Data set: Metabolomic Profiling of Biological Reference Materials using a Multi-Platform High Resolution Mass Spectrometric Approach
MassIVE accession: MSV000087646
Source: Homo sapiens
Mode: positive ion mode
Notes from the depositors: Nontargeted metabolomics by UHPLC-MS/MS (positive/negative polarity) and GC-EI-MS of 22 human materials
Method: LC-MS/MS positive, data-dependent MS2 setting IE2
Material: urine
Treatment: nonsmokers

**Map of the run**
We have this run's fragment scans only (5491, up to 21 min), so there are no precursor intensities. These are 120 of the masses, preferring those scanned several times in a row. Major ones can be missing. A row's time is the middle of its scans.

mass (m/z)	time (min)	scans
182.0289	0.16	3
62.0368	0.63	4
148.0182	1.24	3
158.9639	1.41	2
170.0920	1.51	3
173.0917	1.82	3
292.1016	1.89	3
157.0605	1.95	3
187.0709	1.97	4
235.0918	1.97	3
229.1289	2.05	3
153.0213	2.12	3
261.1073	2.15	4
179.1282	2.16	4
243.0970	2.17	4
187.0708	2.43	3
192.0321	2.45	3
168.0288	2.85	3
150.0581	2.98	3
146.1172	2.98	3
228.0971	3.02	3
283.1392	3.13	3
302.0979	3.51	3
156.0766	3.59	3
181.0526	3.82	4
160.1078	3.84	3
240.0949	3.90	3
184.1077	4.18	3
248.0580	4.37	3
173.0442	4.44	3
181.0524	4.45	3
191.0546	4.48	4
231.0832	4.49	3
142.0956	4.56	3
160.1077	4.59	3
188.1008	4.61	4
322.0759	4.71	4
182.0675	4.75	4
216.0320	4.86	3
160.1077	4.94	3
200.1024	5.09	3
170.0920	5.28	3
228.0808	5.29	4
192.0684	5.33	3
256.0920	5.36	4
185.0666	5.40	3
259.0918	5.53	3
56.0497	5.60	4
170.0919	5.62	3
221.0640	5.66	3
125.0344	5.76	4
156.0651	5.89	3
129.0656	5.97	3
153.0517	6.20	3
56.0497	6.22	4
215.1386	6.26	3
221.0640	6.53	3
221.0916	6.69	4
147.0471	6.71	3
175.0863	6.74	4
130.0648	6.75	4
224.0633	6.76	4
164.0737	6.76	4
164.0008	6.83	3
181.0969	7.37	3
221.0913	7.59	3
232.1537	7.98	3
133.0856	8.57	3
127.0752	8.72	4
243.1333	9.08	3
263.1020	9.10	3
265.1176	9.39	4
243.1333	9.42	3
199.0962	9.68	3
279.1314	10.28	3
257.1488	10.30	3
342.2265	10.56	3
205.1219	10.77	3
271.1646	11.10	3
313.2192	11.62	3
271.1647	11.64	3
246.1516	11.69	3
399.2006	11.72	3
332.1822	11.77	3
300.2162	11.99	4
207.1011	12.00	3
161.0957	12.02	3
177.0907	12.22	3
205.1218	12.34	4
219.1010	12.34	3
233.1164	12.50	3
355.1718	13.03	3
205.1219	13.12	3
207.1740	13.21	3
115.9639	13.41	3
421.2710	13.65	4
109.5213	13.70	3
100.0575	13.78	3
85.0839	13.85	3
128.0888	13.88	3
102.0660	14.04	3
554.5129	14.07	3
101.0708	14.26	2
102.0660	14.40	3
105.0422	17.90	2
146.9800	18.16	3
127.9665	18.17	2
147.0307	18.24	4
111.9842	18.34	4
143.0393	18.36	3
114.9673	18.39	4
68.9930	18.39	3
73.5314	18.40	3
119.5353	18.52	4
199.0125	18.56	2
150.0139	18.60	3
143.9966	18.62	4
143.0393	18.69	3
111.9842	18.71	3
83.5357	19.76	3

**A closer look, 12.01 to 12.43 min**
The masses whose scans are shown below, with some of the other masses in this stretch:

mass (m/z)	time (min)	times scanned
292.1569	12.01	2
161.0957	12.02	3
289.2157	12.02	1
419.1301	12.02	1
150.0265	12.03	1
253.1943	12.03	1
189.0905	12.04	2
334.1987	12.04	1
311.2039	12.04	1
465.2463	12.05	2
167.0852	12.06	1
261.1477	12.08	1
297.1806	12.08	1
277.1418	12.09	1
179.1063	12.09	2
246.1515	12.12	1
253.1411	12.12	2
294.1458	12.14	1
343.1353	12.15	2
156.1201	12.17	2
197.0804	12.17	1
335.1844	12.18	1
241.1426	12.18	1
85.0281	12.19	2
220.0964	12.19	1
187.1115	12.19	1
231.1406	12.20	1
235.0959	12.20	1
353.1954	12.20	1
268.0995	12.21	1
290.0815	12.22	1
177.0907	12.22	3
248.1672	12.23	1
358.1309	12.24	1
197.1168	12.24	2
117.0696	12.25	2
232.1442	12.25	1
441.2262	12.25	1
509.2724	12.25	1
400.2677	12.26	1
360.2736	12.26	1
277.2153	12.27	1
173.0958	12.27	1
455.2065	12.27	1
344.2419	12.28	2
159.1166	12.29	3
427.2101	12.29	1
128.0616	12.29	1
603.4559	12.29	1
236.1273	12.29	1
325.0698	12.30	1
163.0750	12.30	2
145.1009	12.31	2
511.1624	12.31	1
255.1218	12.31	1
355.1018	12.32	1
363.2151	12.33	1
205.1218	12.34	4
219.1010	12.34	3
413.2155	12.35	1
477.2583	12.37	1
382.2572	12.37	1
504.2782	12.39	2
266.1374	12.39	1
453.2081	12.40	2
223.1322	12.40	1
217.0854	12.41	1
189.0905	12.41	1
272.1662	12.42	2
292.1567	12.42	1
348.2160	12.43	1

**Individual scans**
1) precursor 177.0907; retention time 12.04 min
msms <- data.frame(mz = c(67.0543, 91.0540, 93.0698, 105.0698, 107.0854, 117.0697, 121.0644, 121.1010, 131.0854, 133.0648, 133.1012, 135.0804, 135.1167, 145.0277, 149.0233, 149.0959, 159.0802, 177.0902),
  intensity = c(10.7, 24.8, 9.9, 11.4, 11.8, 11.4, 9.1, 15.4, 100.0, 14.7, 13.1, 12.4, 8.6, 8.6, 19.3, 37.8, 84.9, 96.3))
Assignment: Composition C11H13O2+; not identified further. This scan alone may not settle the call.

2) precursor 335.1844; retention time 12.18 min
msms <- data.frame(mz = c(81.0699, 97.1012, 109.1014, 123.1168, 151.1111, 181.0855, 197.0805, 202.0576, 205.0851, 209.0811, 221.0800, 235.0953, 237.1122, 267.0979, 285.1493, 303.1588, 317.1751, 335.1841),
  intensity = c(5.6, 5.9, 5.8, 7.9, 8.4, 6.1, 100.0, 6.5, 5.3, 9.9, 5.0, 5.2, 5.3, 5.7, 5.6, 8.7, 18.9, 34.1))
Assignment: Fragment formulas: 317.1751 C19H25O4+, 197.0805 C10H13O4+. Composition C19H27O5+; not identified further.

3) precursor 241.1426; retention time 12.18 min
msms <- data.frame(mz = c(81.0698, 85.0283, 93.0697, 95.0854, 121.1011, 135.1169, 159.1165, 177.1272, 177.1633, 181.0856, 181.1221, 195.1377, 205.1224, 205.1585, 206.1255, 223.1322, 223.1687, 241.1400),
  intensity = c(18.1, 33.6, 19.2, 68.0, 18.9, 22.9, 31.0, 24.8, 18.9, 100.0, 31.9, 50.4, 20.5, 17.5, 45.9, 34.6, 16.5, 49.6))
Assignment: Peaks explained: 223.1322 C13H19O3+, 195.1377 C12H19O2+, 181.1221 C11H17O2+, 181.0856 C10H13O3+, 95.0854 C7H11+, 85.0283 C4H5O2+. Composition C13H21O4+; not identified further.

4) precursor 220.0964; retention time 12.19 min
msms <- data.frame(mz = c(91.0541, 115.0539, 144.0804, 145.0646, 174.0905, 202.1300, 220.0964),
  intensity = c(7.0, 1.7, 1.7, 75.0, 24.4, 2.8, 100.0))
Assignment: Assigned ions: 174.0905 C11H12NO+, 145.0646 C10H9O+, 91.0541 C7H7+. Composition C12H14NO3+; not identified further.

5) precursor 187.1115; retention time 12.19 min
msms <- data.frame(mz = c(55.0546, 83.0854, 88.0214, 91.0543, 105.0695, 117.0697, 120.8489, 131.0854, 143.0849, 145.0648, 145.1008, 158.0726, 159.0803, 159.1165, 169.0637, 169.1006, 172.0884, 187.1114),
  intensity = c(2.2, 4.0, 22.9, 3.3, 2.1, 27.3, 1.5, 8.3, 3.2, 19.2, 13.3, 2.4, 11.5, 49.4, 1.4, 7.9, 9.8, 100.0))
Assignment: Assigned product ions: 159.1165 C12H15+, 159.0803 C11H11O+, 145.1008 C11H13+, 145.0648 C10H9O+, 131.0854 C10H11+, 117.0697 C9H9+. Composition C13H15O+; not identified further.

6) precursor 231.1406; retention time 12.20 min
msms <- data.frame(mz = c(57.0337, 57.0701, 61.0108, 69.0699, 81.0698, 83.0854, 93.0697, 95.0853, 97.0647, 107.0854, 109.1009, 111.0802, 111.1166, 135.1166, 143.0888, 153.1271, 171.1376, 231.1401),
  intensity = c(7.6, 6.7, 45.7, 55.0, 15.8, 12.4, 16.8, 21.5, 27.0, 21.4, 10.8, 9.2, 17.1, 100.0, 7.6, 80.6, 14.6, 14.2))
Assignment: Assigned ions: 153.1271 C10H17O+, 135.1166 C10H15+, 69.0699 C5H9+. Composition C12H23O2S+; not identified further.

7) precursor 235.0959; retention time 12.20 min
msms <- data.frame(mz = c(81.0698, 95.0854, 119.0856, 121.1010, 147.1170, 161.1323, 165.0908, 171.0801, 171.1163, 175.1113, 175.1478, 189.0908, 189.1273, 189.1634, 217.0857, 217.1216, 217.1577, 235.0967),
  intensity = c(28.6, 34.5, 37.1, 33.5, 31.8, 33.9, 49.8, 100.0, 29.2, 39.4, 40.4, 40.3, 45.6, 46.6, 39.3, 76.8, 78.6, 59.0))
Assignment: Assigned product ions: 217.0857 C13H13O3+, 189.0908 C12H13O2+, 171.0801 C12H11O+, 165.0908 C10H13O2+, 119.0856 C9H11+, 95.0854 C7H11+. Composition C13H15O4+; not identified further.

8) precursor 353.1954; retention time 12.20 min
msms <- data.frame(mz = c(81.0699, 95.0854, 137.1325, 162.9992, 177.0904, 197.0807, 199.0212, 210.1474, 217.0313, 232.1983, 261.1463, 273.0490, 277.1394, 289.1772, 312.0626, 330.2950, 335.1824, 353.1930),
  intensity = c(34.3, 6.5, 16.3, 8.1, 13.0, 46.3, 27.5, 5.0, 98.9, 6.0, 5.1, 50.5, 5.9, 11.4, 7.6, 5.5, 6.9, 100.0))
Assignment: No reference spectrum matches. No confident formula. Low-mass fragments fit 137.1325 C10H17+, 95.0854 C7H11+, 81.0699 C6H9+.

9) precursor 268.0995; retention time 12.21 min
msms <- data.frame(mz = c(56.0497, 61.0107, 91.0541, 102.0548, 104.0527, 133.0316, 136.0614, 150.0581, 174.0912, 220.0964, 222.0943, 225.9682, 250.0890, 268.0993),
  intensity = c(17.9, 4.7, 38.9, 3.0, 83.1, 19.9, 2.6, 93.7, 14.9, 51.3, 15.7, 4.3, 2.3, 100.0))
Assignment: Peaks explained: 220.0964 C12H14NO3+, 150.0581 C5H12NO2S+, 133.0316 C5H9O2S+, 104.0527 C4H10NS+, 91.0541 C7H7+, 56.0497 C3H6N+. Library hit: CSCCC(NC(=O)Cc1ccccc1)C(=O)O; C13H17NO3S; [M+H]+.

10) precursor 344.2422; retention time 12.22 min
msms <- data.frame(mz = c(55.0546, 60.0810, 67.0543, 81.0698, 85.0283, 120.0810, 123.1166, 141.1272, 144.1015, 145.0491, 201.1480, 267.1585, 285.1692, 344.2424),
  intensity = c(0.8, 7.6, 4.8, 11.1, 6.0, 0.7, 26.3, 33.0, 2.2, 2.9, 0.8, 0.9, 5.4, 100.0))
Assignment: Fragment formulas: 141.1272 C9H17O+, 123.1166 C9H15+, 81.0698 C6H9+. Likely formula C18H33NO5 ([M+H]+, ion C18H34NO5+).

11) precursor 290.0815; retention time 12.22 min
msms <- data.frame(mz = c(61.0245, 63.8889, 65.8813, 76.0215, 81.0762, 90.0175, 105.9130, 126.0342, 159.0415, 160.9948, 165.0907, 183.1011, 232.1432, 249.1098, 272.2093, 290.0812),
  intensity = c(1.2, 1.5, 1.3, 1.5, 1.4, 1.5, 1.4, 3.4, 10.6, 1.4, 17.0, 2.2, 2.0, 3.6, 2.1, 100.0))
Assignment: Appears at about the same time as scan 9, and the two masses fit one molecule, C13H17NO3S, as [M+H]+ there and [M+Na]+ here. So this ion is probably C13H17NNaO3S+.

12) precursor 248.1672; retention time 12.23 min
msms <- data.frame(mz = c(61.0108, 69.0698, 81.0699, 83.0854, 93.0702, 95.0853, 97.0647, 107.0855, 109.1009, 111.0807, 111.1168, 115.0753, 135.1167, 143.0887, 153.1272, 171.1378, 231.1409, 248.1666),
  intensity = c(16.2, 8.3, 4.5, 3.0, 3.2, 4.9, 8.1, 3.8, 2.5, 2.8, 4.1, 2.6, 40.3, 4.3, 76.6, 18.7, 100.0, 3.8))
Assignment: Fragments: 231.1409 C12H23O2S+, 153.1272 C10H17O+, 135.1167 C10H15+. Composition C12H26NO2S+; not identified further.

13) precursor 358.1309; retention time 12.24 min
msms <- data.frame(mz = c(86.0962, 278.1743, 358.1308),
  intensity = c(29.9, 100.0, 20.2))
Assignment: Fragment formulas: 278.1743 C16H24NO3+, 86.0962 C5H12N+. Likely formula C16H23NO6S ([M+H]+, ion C16H24NO6S+).
Possible structures for C16H23NO6S [M+H]+ (probability): Desmethyltetrahydropiperine sulfate, O=C(CCCCc1ccc(O)c(OS(=O)(=O)O)c1)N1CCCCC1: 0.50; O=C(CCCCc1ccc(OS(=O)(=O)O)c(O)c1)N1CCCCC1 (in silico): 0.03; not listed: 0.47

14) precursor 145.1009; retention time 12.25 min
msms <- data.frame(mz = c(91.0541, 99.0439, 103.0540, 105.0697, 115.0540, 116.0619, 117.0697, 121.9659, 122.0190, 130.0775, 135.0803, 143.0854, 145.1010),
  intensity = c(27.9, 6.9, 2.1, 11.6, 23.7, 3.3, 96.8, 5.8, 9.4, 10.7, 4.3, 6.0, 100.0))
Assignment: Composition C11H13+; not identified further.

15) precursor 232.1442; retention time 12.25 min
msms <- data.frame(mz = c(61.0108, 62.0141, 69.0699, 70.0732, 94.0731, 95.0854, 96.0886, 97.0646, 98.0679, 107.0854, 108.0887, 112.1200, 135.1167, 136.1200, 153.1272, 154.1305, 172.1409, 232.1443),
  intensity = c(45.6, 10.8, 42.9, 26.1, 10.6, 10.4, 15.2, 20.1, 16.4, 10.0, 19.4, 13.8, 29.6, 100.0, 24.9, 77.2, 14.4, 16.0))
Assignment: Composition C12H23O2S+; not identified further. What was isolated is the M+1 isotope of that ion.

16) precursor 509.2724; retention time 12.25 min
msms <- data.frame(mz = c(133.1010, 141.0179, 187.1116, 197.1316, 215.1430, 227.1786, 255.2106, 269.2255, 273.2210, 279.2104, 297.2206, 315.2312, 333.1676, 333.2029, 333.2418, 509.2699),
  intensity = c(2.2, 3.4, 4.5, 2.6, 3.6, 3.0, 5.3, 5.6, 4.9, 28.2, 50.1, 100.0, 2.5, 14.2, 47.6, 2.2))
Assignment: Fragment formulas: 315.2312 C21H31O2+, 297.2206 C21H29O+. Composition C27H41O9+; not identified further. Class: Steroids and steroid derivatives.

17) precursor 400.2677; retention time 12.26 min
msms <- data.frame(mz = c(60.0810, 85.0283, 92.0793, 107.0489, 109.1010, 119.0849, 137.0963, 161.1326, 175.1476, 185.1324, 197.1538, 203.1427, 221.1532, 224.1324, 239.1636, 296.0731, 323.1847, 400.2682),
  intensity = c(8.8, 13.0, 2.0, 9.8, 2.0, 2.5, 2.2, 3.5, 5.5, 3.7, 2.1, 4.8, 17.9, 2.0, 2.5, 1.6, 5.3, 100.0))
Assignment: Peaks explained: 221.1532 C14H21O2+, 107.0489 C7H7O+, 85.0283 C4H5O2+. Lipid: CAR 14:2;O2 (C21H37NO6, [M+H]+). The places of the oxygens and of any double bond are not determined.

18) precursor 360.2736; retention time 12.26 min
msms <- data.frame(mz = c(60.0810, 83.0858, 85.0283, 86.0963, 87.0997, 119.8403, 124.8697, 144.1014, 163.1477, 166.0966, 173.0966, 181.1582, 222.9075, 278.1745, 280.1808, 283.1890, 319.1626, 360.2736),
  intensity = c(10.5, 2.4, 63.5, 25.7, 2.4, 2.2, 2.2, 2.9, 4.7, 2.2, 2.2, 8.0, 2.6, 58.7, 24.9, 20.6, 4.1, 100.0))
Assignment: CAR 12:0;O, C19H37NO5, [M+H]+; acylcarnitine by its class-specific fragments.

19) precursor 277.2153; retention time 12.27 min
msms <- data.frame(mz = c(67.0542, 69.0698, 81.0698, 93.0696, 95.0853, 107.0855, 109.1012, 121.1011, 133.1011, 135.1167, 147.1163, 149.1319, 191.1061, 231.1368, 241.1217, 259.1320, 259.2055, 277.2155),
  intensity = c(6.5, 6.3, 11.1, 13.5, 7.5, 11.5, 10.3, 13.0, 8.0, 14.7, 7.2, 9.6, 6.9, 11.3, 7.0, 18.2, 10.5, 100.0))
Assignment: Assigned ions: 135.1167 C10H15+, 93.0696 C7H9+. Composition C18H29O2+; not identified further.

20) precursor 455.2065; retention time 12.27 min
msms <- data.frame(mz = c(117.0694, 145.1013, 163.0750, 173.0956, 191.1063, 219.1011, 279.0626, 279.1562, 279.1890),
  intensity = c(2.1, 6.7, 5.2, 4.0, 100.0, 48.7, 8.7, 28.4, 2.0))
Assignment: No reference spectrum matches. No confident formula. Low-mass fragments fit 145.1013 C11H13+.

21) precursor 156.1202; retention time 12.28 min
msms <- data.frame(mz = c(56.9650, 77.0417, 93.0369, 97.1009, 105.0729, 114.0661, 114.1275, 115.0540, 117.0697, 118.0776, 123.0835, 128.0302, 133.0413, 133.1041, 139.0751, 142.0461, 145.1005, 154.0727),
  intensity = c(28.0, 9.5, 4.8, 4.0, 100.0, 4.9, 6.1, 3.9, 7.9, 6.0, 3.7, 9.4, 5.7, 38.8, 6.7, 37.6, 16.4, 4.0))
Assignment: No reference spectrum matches. No confident formula.

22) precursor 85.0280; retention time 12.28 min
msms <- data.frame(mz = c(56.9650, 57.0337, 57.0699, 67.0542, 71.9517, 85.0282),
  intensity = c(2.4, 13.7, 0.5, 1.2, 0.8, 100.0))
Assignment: Likely formula C4H4O2 ([M+H]+, ion C4H5O2+). This scan alone may not settle the call.

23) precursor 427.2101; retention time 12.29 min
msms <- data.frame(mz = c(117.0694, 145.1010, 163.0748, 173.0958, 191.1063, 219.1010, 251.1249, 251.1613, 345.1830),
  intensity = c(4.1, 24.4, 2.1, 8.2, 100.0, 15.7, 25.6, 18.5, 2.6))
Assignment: Fragments: 219.1010 C13H15O3+, 191.1063 C12H15O2+, 173.0958 C12H13O+, 145.1010 C11H13+. Tentative composition C25H31O6+.

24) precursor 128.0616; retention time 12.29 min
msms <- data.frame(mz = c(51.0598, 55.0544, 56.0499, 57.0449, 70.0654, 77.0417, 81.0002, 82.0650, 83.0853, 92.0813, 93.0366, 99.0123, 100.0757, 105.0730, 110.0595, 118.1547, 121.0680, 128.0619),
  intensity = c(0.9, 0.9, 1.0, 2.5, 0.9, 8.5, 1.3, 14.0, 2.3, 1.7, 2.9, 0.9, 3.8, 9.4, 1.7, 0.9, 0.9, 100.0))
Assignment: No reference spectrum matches. No confident formula.

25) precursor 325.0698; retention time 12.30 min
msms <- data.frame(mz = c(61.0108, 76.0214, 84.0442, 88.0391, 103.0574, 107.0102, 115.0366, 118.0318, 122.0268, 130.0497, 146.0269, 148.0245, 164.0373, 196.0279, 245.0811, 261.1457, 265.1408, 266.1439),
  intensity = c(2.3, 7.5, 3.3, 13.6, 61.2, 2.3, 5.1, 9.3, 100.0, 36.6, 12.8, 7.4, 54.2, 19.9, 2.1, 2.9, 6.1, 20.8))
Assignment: Assigned ions: 164.0373 C5H10NO3S+, 122.0268 C3H8NO2S+, 103.0574 C5H11S+. [M+H]+ of C11H20N2O3S3; best candidate, uncertain: CSCCCCNC(=S)SCC(NC(C)=O)C(=O)O.
Possible structures for C11H20N2O3S3 [M+H]+ (probability): CSCCCCNC(=S)SCC(NC(C)=O)C(=O)O: 0.63; not listed: 0.37

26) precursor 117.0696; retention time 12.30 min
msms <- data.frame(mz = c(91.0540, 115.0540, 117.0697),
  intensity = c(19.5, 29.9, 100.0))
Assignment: Composition C9H9+; not identified further.

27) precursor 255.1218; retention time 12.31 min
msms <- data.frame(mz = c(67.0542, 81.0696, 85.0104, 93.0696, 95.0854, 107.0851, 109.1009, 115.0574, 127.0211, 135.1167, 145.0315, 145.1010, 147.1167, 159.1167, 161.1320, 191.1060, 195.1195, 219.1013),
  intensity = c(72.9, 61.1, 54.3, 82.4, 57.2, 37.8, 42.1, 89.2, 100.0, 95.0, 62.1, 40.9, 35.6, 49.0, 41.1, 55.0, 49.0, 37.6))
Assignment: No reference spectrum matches. No confident formula. Neutral losses: 2 H2O to 219.1013, CH2O2 + H2O to 191.1060, C6H10O5 to 93.0696. Low-mass fragments fit 135.1167 C10H15+, 95.0854 C7H11+, 93.0696 C7H9+, 81.0696 C6H9+, 67.0542 C5H7+.

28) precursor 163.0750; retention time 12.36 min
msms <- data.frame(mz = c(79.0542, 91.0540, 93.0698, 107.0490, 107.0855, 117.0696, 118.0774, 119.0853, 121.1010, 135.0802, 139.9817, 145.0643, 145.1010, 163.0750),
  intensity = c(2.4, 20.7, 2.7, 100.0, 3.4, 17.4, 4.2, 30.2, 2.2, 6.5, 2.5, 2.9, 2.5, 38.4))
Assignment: Assigned product ions: 119.0853 C9H11+, 107.0490 C7H7O+. Composition C10H11O2+; not identified further. May be an in-source fragment.

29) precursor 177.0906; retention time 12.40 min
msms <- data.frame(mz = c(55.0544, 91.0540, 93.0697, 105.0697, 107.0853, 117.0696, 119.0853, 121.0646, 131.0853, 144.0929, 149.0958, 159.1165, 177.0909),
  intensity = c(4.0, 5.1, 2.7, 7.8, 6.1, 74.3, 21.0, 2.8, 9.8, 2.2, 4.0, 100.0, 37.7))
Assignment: Assigned ions: 131.0853 C10H11+, 119.0853 C9H11+, 117.0696 C9H9+, 105.0697 C8H9+. Composition C11H13O2+; not identified further.

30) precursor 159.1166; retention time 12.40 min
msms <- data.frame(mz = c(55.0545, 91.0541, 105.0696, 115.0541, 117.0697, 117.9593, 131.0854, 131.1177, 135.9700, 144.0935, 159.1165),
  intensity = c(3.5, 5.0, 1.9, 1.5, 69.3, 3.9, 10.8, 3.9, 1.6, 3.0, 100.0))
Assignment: Fragments: 131.0854 C10H11+, 117.0697 C9H9+, 91.0541 C7H7+, 55.0545 C4H7+. Composition C12H15+; not identified further.

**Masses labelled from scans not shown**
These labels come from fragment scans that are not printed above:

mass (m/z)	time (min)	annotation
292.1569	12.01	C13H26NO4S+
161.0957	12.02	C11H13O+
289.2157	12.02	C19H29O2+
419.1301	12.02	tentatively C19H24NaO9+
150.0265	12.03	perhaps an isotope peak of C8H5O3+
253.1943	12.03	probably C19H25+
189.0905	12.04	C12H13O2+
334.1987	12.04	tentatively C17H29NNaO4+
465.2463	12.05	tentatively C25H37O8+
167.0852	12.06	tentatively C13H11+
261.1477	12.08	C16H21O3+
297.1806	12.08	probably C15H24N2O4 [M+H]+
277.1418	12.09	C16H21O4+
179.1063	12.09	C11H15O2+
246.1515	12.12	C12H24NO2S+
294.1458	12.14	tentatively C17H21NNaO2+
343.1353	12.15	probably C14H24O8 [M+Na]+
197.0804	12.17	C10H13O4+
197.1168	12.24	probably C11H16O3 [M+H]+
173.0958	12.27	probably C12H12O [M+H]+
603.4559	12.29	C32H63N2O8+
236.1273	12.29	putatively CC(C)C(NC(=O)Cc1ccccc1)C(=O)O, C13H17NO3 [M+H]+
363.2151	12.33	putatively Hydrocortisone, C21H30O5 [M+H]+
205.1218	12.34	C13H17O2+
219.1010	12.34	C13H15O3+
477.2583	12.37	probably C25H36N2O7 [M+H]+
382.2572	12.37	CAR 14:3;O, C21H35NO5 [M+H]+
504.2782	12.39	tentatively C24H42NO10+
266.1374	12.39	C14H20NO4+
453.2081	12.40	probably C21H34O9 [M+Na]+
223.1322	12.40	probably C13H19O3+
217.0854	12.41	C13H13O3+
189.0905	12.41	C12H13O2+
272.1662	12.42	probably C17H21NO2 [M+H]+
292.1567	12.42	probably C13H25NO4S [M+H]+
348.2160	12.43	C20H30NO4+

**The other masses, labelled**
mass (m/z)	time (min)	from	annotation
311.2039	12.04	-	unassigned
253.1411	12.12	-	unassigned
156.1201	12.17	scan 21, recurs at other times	unassigned (perhaps background, or a peak's tail)
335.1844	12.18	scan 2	C19H27O5+
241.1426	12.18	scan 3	C13H21O4+
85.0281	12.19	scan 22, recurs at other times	probably C4H4O2 [M+H]+ (perhaps background, or a peak's tail)
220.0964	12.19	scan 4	C12H14NO3+
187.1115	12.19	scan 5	C13H15O+
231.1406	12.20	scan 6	C12H23O2S+
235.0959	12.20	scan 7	C13H15O4+
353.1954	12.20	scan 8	unassigned
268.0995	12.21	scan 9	putatively CSCCC(NC(=O)Cc1ccccc1)C(=O)O, C13H17NO3S [M+H]+
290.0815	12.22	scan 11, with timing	probably [M+Na]+ of the molecule that gives 268.0995 (putatively CSCCC(NC(=O)Cc1ccccc1)C(=O)O)
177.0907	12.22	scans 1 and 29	probably C11H13O2+
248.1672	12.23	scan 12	C12H26NO2S+
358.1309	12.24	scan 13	probably C16H23NO6S [M+H]+
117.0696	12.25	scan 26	probably C9H9+
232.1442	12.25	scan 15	perhaps an isotope peak of C12H23O2S+
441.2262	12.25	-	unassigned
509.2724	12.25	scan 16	C27H41O9+
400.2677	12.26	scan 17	CAR 14:2;O2, C21H37NO6 [M+H]+
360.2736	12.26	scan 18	CAR 12:0;O, C19H37NO5 [M+H]+
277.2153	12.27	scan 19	C18H29O2+
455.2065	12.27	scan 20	unassigned
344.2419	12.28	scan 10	probably C18H33NO5 [M+H]+
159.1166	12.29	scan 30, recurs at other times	C12H15+ (perhaps background, or a peak's tail)
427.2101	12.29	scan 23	tentatively C25H31O6+
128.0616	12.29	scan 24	unassigned
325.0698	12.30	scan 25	tentatively CSCCCCNC(=S)SCC(NC(C)=O)C(=O)O, C11H20N2O3S3 [M+H]+
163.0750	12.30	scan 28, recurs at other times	C10H11O2+ (perhaps background, or a peak's tail)
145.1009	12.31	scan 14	C11H13+
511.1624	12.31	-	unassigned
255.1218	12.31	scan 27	unassigned
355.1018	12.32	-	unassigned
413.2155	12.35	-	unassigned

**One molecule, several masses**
- At 12.21 min, 2 masses probably come from one molecule, putatively CSCCC(NC(=O)Cc1ccccc1)C(=O)O (C13H17NO3S): 268.0995 [M+H]+ and 290.0815 [M+Na]+.